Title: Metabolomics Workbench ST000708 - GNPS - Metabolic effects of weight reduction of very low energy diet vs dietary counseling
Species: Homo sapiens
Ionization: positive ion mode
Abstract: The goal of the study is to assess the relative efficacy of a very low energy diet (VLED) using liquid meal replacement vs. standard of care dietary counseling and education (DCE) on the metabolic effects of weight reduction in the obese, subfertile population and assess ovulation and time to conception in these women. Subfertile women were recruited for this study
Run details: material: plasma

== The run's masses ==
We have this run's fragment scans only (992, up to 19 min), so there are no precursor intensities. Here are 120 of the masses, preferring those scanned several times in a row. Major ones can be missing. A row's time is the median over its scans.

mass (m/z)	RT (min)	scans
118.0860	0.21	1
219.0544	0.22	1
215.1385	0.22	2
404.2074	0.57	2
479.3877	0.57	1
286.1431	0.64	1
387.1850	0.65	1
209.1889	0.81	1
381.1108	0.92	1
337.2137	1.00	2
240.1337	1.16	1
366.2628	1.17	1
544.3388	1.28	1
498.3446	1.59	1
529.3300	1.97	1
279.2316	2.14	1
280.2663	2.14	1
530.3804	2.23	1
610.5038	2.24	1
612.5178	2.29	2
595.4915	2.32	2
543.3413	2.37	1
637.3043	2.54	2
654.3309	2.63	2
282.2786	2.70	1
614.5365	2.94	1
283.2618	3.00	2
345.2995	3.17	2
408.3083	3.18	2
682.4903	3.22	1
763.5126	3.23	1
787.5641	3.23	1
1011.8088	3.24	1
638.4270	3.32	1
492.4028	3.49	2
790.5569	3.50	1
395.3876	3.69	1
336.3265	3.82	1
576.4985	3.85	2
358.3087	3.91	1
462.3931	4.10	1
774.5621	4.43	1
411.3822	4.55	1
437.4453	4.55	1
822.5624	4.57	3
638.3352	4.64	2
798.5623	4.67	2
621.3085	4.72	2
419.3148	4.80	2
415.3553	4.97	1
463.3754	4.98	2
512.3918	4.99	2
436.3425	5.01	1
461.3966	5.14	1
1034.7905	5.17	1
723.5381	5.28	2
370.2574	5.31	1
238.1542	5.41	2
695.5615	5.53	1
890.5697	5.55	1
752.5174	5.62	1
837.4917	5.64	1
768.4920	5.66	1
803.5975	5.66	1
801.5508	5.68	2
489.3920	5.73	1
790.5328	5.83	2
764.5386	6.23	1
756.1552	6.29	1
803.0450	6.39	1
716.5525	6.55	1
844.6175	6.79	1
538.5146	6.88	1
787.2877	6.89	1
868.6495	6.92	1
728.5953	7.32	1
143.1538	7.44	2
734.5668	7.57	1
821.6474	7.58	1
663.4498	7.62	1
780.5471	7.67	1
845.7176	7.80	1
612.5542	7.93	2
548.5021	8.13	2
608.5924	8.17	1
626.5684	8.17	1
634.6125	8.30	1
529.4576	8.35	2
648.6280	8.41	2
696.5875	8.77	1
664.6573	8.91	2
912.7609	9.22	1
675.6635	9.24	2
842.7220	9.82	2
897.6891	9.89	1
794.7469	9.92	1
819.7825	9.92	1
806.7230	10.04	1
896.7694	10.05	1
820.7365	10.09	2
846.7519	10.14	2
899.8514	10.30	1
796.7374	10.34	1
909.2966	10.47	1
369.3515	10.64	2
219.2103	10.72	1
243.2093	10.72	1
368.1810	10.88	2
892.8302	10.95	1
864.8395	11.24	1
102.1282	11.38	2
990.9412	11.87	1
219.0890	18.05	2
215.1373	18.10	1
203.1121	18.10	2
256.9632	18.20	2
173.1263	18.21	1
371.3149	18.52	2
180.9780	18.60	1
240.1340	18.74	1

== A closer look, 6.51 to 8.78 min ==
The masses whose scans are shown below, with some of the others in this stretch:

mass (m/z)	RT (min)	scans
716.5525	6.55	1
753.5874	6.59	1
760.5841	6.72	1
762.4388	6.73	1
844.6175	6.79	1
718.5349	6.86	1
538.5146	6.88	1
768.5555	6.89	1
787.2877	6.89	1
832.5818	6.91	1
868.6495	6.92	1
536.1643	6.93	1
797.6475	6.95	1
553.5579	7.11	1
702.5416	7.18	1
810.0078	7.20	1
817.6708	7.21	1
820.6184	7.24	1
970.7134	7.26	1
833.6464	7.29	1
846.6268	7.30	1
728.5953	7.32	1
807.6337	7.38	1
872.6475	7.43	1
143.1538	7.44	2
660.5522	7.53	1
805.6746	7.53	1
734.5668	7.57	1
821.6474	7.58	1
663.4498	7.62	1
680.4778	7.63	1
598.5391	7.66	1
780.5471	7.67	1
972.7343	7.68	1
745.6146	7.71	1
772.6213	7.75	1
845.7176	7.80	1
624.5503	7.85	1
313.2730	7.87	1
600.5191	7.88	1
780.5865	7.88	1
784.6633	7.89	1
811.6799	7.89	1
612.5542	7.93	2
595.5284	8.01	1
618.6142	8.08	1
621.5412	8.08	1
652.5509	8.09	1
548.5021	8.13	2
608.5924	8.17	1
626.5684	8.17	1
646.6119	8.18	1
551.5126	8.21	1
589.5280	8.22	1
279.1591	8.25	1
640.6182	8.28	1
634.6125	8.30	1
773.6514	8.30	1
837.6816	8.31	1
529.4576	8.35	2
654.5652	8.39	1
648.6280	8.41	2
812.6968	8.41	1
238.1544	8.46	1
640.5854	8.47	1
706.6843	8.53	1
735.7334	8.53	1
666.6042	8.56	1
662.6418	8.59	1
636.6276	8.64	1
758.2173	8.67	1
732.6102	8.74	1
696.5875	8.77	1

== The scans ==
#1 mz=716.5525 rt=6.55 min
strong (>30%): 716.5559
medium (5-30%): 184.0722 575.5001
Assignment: Ion C40H79NO7P+, likely [M+H]+ of C40H78NO7P; structure open. Confidence 0.99.
Peak formulas, by exact mass: 184.0722: C5H15NO4P+; 575.5001: C37H67O4+; 716.5559: C40H79NO7P+ precursor

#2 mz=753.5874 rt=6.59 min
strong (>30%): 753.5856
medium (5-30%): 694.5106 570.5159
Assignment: Lipid SM 36:1;O2 (C41H83N2O6P, [M+Na]+); chains and positions are not fixed. Confidence 0.92.
Peak formulas, by exact mass: 694.5106: C38H74NNaO6P+ loss of C3H9N; 753.5856: C41H83N2NaO6P+ precursor

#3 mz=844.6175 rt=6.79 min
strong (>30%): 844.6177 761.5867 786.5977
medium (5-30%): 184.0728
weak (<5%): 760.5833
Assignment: Level 3: PC O-42:8 | C50H86NO7P | [M+H]+.
Peak formulas, by exact mass: 184.0728: C5H15NO4P+; 844.6177: C50H87NO7P+ precursor

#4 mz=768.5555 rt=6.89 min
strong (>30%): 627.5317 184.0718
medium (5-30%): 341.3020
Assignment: The ion is C43H79NO8P+. Confidence 0.99.
Peak formulas, by exact mass: 627.5317: C41H71O4+ loss of C2H8NO4P

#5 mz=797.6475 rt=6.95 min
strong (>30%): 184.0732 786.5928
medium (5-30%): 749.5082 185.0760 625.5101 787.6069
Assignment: The ion is C46H90N2O6P+. Confidence 0.97.
Peak formulas, by exact mass: 184.0732: C5H15NO4P+; 625.5101: C36H70N2O4P+ loss of C10H20O2

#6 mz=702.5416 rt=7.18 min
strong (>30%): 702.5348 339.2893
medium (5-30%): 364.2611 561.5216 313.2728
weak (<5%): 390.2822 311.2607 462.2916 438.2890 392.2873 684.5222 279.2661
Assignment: C39H76NO7P, [M+H]+: PE O-34:2 or an isomer (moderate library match).
Peak formulas, by exact mass: 311.2607: C22H33N+•; 313.2728: C19H37O3+; 339.2893: C21H39O3+; 702.5348: C39H77NO7P+ precursor

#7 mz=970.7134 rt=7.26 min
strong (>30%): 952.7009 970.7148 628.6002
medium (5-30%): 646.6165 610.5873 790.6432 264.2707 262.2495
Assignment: The ion is C54H100NO13+. Confidence 0.97. Likely class: Sphingolipids.
Peak formulas, by exact mass: 628.6002: C42H78NO2+; 646.6165: C42H80NO3+; 790.6432: C44H88NO10+ loss of C10H12O3; 970.7148: C54H100NO13+ precursor

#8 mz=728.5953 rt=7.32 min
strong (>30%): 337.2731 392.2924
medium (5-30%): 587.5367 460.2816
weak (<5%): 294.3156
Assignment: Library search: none. Candidate ion formulas, none certain: C42H83NO6P+ 0.71; C49H78NO3+ 0.20. The first would be C42H82NO6P as [M+H]+. Assuming C42H83NO6P+: fragment formulas: 587.5367 C39H71O3+, 460.2816 C23H43NO6P+, 337.2731 C21H37O3+, 294.3156 C20H40N+.

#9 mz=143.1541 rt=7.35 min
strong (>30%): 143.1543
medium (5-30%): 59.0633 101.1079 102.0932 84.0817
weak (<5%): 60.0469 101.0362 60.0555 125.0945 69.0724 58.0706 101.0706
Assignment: Ion C8H19N2+, likely [M+H]+ of C8H18N2; structure open.

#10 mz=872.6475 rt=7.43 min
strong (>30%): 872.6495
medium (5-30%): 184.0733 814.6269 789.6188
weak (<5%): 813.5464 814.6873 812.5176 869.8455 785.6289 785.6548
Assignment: ether phosphatidylcholine; PC O-44:8; C52H90NO7P; [M+H]+. Only the total of carbons and double bonds is known.
Peak formulas, by exact mass: 184.0733: C5H15NO4P+; 785.6548: C50H90O4P+ loss of C2HNO3; 814.6269: C50H87O6P+•; 872.6495: C52H91NO7P+ precursor

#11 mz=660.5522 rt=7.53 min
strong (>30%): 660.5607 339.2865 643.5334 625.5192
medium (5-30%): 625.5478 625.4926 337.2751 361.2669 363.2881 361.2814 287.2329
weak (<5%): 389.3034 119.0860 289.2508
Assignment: diacylglycerol; DG 38:5; C41H70O5; [M+NH4]+.
Peak formulas, by exact mass: 119.0860: C9H11+; 289.2508: C20H33O+; 337.2751: C21H37O3+; 363.2881: C23H39O3+; 389.3034: C25H41O3+; 625.5192: C41H69O4+ loss of H2O + NH3; 643.5334: C41H71O5+ loss of NH3; 660.5607: C41H74NO5+ precursor

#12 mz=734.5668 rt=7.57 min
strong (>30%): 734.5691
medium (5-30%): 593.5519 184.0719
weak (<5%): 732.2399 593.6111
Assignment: Tentative composition C40H81NO8P+. Confidence 0.81.
Peak formulas, by exact mass: 593.5519: C38H73O4+ loss of C2H8NO4P; 734.5691: C40H81NO8P+ precursor

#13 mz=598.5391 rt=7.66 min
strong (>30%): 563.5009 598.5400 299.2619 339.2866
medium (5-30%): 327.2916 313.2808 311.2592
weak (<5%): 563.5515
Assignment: The ion is C36H72NO5+. Confidence 1.00. Likely class: Glycerolipids.
Peak formulas, by exact mass: 299.2619: C21H33N+•; 311.2592: C19H35O3+; 327.2916: C23H37N+•; 563.5009: C36H67O4+ loss of H2O + NH3; 598.5400: C36H72NO5+ precursor

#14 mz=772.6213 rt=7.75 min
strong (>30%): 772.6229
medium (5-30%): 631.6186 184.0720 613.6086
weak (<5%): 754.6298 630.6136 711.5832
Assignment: Lipid: PC O-36:2 (C44H86NO7P, [M+H]+).
Peak formulas, by exact mass: 184.0720: C5H15NO4P+; 613.6086: C39H81O4+ loss of C5H6NO3P; 772.6229: C44H87NO7P+ precursor

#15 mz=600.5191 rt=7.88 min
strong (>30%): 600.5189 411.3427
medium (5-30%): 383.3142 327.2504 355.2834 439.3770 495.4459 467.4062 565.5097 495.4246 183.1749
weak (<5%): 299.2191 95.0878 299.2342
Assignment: The ion is C35H70NO6+. Confidence 1.00. Likely class: Glycerolipids.
Peak formulas, by exact mass: 183.1749: C12H23O+; 355.2834: C21H39O4+; 383.3142: C23H43O4+; 439.3770: C27H51O4+ loss of C8H19NO2; 467.4062: C29H55O4+ loss of C6H15NO2; 495.4459: C34H57NO+•; 600.5189: C35H70NO6+ precursor

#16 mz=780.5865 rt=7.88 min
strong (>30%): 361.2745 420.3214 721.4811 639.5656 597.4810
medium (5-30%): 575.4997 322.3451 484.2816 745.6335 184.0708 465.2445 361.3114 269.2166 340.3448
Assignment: The ion is C45H83NO7P+. Confidence 1.00.
Peak formulas, by exact mass: 322.3451: C22H44N+; 361.2745: C23H37O3+; 361.3114: C24H41O2+; 420.3214: C22H47NO4P+; 484.2816: C25H43NO6P+; 575.4997: C37H67O4+

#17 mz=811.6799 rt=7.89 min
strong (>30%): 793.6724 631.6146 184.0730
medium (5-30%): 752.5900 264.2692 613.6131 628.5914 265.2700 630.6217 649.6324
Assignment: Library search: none. No formula scored well. Neutral losses: H2O to 793.6724, C6H12O6 to 631.6146.

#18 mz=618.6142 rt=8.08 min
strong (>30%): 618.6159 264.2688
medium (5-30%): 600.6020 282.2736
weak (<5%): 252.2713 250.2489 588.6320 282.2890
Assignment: Level 3: Cer 18:1;O2/23:0 | C41H81NO3 | [M+H-H2O]+.
Peak formulas, by exact mass: 264.2688: C18H34N+; 618.6159: C41H80NO2+ precursor

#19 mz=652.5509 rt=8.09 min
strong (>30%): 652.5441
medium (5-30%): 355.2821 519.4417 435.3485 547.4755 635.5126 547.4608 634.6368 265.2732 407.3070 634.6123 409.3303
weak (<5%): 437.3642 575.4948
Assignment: Formula only (level 4): ion C39H74NO6+; adduct uncertain.
Peak formulas, by exact mass: 355.2821: C21H39O4+; 409.3303: C25H45O4+; 435.3485: C27H47O4+; 437.3642: C27H49O4+; 519.4417: C33H59O4+ loss of C6H15NO2; 547.4608: C34H61NO4+•; 652.5441: C39H74NO6+ precursor

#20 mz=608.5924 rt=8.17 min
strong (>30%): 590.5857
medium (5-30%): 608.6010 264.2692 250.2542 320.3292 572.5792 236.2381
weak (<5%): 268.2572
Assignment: Ion C39H78NO3+, likely [M+H]+ of C39H77NO3; structure open. Confidence 0.98.
Peak formulas, by exact mass: 236.2381: C16H30N+; 250.2542: C17H32N+; 264.2692: C18H34N+; 320.3292: C22H42N+; 572.5792: C39H74NO+ loss of 2 H2O; 590.5857: C39H76NO2+ loss of H2O; 608.6010: C39H78NO3+ precursor

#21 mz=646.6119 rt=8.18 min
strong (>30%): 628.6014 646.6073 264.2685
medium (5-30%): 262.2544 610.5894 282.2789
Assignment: Fragments are those of a ceramide. Mass fits Cer 42:3;O2, C42H79NO3, as [M+H]+.
Peak formulas, by exact mass: 262.2544: C18H32N+; 264.2685: C18H34N+; 282.2789: C18H36NO+; 610.5894: C42H76NO+ loss of 2 H2O; 628.6014: C42H78NO2+ loss of H2O; 646.6073: C42H80NO3+ precursor

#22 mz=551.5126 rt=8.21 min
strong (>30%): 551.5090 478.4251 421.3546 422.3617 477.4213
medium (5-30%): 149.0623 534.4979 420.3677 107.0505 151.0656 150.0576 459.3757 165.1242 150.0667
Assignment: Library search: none. Candidate ion formulas, none certain: C34H67N2O3+ 0.23.

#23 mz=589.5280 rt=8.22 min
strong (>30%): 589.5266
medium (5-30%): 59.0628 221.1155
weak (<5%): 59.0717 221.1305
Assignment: The ion is C37H69N2O3+. This ion alone may not settle the call.

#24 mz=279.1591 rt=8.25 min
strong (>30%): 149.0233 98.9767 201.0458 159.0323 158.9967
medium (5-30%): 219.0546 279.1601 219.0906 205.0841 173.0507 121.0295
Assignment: Probably not a sample metabolite as such: calcium adduct ion, CaC10H27N2O4+. Confidence 0.73.

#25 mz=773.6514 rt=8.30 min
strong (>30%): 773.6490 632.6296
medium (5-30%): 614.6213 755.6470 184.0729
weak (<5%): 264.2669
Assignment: The ion is C44H90N2O6P+. Confidence 1.00.
Peak formulas, by exact mass: 184.0729: C5H15NO4P+; 264.2669: C18H34N+; 614.6213: C42H80NO+; 755.6470: C44H88N2O5P+ loss of H2O; 773.6490: C44H90N2O6P+ precursor

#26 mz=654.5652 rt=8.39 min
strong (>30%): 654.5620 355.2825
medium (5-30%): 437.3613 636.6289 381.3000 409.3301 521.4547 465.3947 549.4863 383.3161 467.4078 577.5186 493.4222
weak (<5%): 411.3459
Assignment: [M+NH4]+ of TG 36:1, C39H72O6 (rule-based lipid annotation).
Peak formulas, by exact mass: 355.2825: C21H39O4+; 381.3000: C23H41O4+; 383.3161: C23H43O4+; 409.3301: C25H45O4+; 411.3459: C25H47O4+; 437.3613: C27H49O4+; 465.3947: C29H53O4+ loss of C10H23NO2; 467.4078: C29H55O4+ loss of C10H21NO2; 493.4222: C31H57O4+ loss of C8H19NO2; 521.4547: C33H61O4+ loss of C6H15NO2; 549.4863: C35H65O4+ loss of C4H11NO2; 577.5186: C37H69O4+ loss of C2H7NO2; 654.5620: C39H76NO6+ precursor

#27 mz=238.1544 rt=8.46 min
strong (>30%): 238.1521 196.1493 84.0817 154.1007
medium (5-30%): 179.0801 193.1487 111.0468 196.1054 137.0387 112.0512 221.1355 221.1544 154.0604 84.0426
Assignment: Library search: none. No formula scored well. Neutral losses: C3H9N to 179.0801. By mass alone: 154.0604 C6H8N3O2+, 84.0817 C5H10N+. Commonly read as 84.0817 (lysine or pipecolate immonium), though other structures fit.

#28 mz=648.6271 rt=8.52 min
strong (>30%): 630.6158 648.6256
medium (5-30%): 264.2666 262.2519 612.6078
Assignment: The ion is C42H82NO3+. Confidence 1.00. Likely class: Sphingolipids.
Peak formulas, by exact mass: 262.2519: C18H32N+; 612.6078: C42H78NO+ loss of 2 H2O; 630.6158: C42H80NO2+ loss of H2O; 648.6256: C42H82NO3+ precursor

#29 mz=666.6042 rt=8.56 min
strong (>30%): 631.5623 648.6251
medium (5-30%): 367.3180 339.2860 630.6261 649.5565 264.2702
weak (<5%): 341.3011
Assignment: Fragments are those of a diacylglycerol. Mass fits DG 18:1_20:1, C41H76O5, as [M+NH4]+.
Peak formulas, by exact mass: 264.2702: C18H34N+; 631.5623: C41H75O4+ loss of H2O + NH3

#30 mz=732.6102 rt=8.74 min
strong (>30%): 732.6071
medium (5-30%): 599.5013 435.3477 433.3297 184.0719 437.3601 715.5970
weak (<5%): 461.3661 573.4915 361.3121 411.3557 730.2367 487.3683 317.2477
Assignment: [M+NH4]+ of TG 42:4, C45H78O6 (rule-based lipid annotation).
Peak formulas, by exact mass: 317.2477: C21H33O2+; 361.3121: C24H41O2+; 433.3297: C27H45O4+; 435.3477: C27H47O4+; 437.3601: C27H49O4+; 487.3683: C30H49NO4+•; 599.5013: C39H67O4+ loss of C6H15NO2; 732.6071: C45H82NO6+ precursor

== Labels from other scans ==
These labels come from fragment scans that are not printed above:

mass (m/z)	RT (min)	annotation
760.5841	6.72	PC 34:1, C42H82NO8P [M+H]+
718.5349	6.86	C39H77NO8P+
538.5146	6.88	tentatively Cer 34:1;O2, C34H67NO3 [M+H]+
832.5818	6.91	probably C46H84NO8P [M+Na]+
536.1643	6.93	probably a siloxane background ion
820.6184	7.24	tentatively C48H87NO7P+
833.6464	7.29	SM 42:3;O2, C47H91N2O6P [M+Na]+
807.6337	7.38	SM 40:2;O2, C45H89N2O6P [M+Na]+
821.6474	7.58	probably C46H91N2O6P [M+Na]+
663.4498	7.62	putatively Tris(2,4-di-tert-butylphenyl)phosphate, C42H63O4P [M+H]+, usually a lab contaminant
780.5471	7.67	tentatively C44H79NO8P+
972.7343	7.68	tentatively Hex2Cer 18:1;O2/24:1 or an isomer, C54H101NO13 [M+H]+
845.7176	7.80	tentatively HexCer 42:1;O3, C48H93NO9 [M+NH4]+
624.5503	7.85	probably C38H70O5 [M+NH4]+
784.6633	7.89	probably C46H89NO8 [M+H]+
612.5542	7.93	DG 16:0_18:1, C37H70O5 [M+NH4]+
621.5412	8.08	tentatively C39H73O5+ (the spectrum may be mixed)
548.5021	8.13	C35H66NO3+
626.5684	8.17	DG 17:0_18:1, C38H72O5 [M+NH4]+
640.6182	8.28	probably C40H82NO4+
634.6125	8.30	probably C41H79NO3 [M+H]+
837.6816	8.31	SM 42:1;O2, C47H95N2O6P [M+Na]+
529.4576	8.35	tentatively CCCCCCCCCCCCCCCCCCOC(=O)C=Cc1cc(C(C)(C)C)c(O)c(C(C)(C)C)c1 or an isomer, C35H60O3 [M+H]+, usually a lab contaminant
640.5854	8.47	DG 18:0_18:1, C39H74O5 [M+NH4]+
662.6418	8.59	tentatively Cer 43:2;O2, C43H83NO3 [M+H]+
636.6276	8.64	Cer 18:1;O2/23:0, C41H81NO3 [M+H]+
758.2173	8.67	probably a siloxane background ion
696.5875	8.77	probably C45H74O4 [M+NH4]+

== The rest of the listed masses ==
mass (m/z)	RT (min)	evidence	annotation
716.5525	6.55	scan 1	probably C40H78NO7P [M+H]+
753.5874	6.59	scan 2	SM 36:1;O2, C41H83N2O6P [M+Na]+
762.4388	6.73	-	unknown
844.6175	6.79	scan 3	PC O-42:8, C50H86NO7P [M+H]+
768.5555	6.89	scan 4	C43H79NO8P+
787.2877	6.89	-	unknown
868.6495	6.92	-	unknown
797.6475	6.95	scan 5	C46H90N2O6P+
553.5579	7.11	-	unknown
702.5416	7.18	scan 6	tentatively PE O-34:2 or an isomer, C39H76NO7P [M+H]+
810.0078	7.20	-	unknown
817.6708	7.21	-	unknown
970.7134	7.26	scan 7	C54H100NO13+
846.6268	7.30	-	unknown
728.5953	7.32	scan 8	unknown
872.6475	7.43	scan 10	PC O-44:8, C52H90NO7P [M+H]+
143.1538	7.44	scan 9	probably C8H18N2 [M+H]+
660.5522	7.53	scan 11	DG 38:5, C41H70O5 [M+NH4]+
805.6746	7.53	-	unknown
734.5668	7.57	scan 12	tentatively C40H81NO8P+
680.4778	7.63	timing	probably [M+NH4]+ of the molecule that gives 663.4498 (putatively Tris(2,4-di-tert-butylphenyl)phosphate), usually a lab contaminant
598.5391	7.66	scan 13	C36H72NO5+
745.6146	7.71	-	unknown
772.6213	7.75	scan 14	PC O-36:2, C44H86NO7P [M+H]+
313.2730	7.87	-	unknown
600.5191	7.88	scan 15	C35H70NO6+
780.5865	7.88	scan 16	C45H83NO7P+
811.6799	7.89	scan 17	unknown
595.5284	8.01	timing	probably [M+H]+ of the molecule that gives 612.5542 (DG 16:0_18:1)
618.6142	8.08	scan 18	Cer 18:1;O2/23:0, C41H81NO3 [M+H-H2O]+
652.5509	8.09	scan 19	C39H74NO6+
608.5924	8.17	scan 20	probably C39H77NO3 [M+H]+
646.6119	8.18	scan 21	Cer 42:3;O2, C42H79NO3 [M+H]+
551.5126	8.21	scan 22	unknown
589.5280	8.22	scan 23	probably C37H69N2O3+
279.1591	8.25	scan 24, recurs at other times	probably a calcium adduct ion (perhaps background, or a peak's tail)
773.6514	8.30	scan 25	C44H90N2O6P+
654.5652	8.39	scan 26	TG 36:1, C39H72O6 [M+NH4]+
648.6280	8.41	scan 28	C42H82NO3+
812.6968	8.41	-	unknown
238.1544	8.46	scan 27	unknown
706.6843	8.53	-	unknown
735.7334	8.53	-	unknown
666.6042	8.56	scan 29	DG 18:1_20:1, C41H76O5 [M+NH4]+
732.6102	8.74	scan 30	TG 42:4, C45H78O6 [M+NH4]+

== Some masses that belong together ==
- At 7.62 min, 2 masses probably come from one molecule, putatively Tris(2,4-di-tert-butylphenyl)phosphate (C42H63O4P), usually a lab contaminant: 663.4498 [M+H]+ and 680.4778 [M+NH4]+.
- At 7.93 min, 2 masses probably come from one molecule, DG 16:0_18:1 (C37H70O5): 612.5542 [M+NH4]+ and 595.5284 [M+H]+.